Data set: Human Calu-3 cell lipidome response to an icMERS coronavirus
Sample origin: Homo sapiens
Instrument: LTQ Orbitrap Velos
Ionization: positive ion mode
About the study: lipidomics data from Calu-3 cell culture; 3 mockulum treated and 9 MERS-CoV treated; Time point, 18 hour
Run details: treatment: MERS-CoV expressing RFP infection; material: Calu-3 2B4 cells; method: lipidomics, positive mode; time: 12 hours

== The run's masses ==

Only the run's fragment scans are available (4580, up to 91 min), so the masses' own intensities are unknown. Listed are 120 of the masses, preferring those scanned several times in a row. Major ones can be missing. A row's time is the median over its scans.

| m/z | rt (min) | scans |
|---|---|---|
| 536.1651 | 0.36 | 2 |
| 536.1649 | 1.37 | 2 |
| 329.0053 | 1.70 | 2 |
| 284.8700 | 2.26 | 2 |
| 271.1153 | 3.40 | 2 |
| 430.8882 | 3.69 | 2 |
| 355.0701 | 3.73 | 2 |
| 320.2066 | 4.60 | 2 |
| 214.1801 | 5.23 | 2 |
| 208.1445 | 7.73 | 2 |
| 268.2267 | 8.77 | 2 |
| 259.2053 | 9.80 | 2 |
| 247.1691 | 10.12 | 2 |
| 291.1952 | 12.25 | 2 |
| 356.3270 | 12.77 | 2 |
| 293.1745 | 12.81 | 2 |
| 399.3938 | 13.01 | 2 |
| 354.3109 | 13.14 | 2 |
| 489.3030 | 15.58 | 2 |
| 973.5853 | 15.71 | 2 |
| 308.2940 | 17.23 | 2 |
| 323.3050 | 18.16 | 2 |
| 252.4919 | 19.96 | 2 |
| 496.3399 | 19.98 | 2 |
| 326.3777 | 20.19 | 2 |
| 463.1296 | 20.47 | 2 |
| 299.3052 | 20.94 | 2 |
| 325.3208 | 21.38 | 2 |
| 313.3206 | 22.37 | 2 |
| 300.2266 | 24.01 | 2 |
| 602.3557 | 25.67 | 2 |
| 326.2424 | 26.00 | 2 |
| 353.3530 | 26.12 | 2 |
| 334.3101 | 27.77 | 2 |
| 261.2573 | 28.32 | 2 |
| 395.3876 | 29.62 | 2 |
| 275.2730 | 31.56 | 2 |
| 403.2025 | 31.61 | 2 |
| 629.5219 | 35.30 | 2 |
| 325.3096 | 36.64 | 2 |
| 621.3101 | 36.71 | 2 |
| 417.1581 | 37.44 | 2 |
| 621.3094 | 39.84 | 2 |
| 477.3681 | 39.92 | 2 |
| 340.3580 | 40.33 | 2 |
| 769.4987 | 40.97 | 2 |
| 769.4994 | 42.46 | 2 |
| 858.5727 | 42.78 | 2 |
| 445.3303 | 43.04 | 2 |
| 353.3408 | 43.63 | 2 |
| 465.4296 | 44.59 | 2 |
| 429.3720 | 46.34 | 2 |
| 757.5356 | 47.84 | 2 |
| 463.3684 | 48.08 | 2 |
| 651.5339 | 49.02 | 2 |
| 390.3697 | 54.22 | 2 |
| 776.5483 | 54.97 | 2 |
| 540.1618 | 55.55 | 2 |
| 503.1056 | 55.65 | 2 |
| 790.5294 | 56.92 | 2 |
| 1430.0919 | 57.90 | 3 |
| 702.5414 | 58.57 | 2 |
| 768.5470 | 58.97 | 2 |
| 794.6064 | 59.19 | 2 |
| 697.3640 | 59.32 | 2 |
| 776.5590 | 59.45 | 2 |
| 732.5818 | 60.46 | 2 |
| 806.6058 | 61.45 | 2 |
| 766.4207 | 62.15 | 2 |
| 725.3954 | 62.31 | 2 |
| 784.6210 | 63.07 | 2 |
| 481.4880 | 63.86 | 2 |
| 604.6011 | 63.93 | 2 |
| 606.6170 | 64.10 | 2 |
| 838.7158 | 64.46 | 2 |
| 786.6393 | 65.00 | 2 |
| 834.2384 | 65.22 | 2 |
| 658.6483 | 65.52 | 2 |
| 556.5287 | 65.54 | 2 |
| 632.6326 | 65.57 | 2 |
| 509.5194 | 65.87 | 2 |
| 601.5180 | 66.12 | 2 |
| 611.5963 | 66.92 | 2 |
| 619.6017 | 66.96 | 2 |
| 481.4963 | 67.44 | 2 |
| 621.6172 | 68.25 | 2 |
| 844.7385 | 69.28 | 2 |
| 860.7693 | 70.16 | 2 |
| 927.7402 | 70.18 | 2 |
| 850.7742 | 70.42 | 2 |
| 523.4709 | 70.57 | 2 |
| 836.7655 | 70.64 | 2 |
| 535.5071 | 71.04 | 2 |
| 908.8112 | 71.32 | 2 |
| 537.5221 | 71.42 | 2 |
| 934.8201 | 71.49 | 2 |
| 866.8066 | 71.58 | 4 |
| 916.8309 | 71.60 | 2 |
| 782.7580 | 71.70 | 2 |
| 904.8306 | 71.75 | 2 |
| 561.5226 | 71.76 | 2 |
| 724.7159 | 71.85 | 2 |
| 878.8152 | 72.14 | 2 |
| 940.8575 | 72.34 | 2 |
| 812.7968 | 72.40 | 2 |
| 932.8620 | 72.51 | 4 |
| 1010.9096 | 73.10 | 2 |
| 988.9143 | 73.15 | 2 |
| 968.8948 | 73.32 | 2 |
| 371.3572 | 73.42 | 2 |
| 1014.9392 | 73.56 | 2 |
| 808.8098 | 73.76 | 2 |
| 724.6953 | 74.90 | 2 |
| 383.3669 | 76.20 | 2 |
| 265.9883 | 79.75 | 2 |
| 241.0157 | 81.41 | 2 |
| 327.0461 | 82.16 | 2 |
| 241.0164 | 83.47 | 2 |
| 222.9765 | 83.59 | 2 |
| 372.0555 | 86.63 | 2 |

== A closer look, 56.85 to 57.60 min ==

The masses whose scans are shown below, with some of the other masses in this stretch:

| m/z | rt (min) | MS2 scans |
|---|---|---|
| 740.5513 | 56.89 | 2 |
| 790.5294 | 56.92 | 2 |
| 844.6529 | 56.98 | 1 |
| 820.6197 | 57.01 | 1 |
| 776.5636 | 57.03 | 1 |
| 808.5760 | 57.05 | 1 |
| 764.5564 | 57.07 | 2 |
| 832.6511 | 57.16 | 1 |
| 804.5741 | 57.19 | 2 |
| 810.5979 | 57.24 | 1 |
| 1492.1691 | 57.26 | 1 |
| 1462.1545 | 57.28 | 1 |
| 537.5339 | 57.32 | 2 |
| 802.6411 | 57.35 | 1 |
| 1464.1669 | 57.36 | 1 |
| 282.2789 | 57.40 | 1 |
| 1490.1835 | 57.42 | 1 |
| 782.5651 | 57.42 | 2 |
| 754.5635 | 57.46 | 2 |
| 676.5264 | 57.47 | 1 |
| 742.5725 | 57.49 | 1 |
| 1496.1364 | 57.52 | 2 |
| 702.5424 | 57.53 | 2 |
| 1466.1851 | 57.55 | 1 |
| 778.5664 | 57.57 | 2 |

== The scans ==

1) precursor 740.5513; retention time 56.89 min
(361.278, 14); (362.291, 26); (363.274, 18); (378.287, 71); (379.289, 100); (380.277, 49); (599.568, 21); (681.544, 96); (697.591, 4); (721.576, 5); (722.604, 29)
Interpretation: Tentative composition C40H80NNaO7P+. A better scan would help confirm this.

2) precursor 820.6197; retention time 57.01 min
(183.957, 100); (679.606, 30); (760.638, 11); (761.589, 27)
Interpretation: Tentative composition C48H87NO7P+.

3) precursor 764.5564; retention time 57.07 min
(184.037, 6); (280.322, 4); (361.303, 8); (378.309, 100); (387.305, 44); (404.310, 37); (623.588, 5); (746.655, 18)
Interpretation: The ion is C44H79NO7P+. A better scan would help confirm this. Some main peaks are unassigned, so the spectrum may be mixed.

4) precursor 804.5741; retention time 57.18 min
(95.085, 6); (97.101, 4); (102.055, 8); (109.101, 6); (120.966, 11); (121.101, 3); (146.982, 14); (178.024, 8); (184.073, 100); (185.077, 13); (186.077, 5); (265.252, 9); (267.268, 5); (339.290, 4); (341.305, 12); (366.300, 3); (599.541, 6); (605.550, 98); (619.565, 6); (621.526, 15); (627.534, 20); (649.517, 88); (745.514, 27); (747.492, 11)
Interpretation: C43H83NO10P+; most likely C43H82NO10P as [M+H]+. No structure assigned. Confidence 0.89. Likely class: Glycerophospholipids.
Possible structures for C43H82NO10P [M+H]+ (probability): CCCCCCCCC=CCCCCCCCC(=O)OC(COC(=O)CCCCCCCCCCCCCCCCC)COP(=O)(O)OCCNCC(=O)O: 13%; PT(18:0/18:1(9Z)), CCCCCCCCC=CCCCCCCCC(=O)OC(COC(=O)CCCCCCCCCCCCCCCCC)COP(=O)(O)OC(C)C(N)C(=O)O: 9%; other: 78%
Assigned peaks: 649.517: C36H74O7P+; 627.534: C41H71O4+; 621.526: C42H69O3+; 619.565: C40H75O4+; 605.550: C39H73O4+; 599.541: C40H71O3+; 341.305: C21H41O3+; 339.290: C21H39O3+; 267.268: C18H35O+; 265.252: C18H33O+; 184.073: C5H15NO4P+; 109.101: C8H13+; 102.055: C4H8NO2+; 97.101: C7H13+; 95.085: C7H11+

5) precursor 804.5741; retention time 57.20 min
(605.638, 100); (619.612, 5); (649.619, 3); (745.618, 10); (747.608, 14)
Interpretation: The ion is C43H83NO10P+. A better scan would help confirm this.

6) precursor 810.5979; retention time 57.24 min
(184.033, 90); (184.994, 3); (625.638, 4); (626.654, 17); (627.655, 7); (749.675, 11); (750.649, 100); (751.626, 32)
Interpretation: Tentative composition C46H85NO8P+.

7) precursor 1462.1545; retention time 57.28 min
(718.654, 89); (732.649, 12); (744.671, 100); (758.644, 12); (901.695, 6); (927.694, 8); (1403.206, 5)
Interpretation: The ion is C80H164N2NaO14P2+. This ion alone may not settle the call. Some main peaks are unassigned, so the spectrum may be mixed.

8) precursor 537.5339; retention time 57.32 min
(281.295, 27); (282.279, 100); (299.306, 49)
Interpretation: Likely N-[2-(hexadecanoylamino)ethyl]hexadecanamide, CCCCCCCCCCCCCCCC(=O)NCCNC(=O)CCCCCCCCCCCCCCC or a close isomer (C34H68N2O2, [M+H]+). Confidence 0.73. Likely class: Fatty Acyls.
Assigned peaks: 299.306: C18H39N2O+; 282.279: C18H36NO+; 281.295: C18H37N2+

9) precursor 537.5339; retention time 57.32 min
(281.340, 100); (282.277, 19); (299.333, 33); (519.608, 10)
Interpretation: Tentative composition C34H69N2O2+. A better scan would help confirm this. Some main peaks are unassigned, so the spectrum may be mixed.

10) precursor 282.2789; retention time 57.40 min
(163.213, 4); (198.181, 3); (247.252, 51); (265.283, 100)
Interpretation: Tentative composition C18H36NO+. Some main peaks are unassigned, so the spectrum may be mixed.

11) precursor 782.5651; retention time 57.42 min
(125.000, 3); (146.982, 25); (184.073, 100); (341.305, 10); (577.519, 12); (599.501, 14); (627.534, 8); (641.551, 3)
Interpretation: Tentative composition C42H82NNaO8P+. Confidence 0.64.
Assigned peaks: 341.305: C21H41O3+; 146.982: C2H5NaO4P+

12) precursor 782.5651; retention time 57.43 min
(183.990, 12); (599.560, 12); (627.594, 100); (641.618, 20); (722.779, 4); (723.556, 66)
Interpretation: Tentative composition C42H82NNaO8P+. A better scan would help confirm this. Confidence 0.75.
Assigned peaks: 599.560: C37H75O5+

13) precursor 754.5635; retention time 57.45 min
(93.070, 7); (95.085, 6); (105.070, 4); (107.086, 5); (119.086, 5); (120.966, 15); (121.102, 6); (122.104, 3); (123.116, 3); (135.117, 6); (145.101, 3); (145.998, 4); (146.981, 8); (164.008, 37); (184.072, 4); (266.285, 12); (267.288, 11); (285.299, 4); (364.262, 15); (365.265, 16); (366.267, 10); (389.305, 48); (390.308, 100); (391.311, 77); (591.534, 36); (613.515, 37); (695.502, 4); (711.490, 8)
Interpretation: By mass alone: 135.117 C10H15+, 107.086 C8H11+, 95.085 C7H11+, 93.070 C7H9+.

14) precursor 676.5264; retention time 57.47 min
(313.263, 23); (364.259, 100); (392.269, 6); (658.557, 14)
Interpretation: Tentative composition C37H75NO7P+. Confidence 0.79. Likely class: Glycerophospholipids. A better scan would help confirm this.
Assigned peaks: 364.259: C22H36O4+•

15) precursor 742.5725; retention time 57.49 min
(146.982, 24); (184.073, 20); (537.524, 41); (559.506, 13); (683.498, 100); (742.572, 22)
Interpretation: Tentative composition C40H82NNaO7P+. Confidence 0.71. Likely class: Glycerophospholipids.
Assigned peaks: 742.572: C40H82NNaO7P+ precursor; 683.498: C37H73NaO7P+; 537.524: C35H69O3+; 146.982: C2H5NaO4P+

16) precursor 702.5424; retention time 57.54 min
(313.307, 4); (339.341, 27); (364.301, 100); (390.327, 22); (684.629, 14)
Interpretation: Tentative composition C39H77NO7P+. Confidence 0.72. Likely class: Glycerophospholipids.
Assigned peaks: 364.301: C26H38N+

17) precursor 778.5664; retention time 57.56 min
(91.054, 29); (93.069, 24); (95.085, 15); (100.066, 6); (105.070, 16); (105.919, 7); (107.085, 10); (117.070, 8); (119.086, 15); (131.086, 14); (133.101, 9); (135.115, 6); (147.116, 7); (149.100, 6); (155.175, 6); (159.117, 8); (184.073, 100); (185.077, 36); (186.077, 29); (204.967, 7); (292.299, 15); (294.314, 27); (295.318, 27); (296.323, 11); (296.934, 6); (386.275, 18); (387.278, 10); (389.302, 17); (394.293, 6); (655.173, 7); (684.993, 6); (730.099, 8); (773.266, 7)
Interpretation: By mass alone: 159.117 C12H15+, 133.101 C10H13+, 131.086 C10H11+, 119.086 C9H11+, 117.070 C9H9+, 107.085 C8H11+, 105.070 C8H9+, 95.085 C7H11+, 93.069 C7H9+, 91.054 C7H7+. Possible markers: 91.054 (benzyl or tropylium).

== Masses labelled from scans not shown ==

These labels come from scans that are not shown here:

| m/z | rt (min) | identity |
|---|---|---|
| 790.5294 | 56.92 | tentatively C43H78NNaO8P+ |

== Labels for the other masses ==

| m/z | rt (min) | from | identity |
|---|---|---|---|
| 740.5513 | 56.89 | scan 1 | tentatively C40H80NNaO7P+ |
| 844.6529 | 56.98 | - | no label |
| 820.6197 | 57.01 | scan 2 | tentatively C48H87NO7P+ |
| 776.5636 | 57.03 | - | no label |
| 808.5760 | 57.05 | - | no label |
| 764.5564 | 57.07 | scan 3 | probably C44H79NO7P+ (the spectrum may be mixed) |
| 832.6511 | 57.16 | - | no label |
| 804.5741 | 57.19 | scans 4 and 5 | probably C43H82NO10P [M+H]+ |
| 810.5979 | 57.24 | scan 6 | tentatively C46H85NO8P+ |
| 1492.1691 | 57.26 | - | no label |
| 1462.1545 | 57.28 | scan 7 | probably C80H164N2NaO14P2+ (the spectrum may be mixed) |
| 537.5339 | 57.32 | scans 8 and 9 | likely N-[2-(hexadecanoylamino)ethyl]hexadecanamide or an isomer, C34H68N2O2 [M+H]+, usually a lab contaminant |
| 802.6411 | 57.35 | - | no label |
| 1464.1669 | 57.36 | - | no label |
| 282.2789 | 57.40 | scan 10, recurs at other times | tentatively C18H36NO+ (the spectrum may be mixed) (perhaps background, or a peak's tail) |
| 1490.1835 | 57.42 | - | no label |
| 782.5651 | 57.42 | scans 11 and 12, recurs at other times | tentatively C42H82NNaO8P+ (perhaps background, or a peak's tail) |
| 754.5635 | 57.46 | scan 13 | no label |
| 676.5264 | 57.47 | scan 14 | tentatively C37H75NO7P+ |
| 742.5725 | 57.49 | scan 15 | tentatively C40H82NNaO7P+ |
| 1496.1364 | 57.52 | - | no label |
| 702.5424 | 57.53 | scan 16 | tentatively C39H77NO7P+ |
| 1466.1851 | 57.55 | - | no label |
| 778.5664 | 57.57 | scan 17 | no label |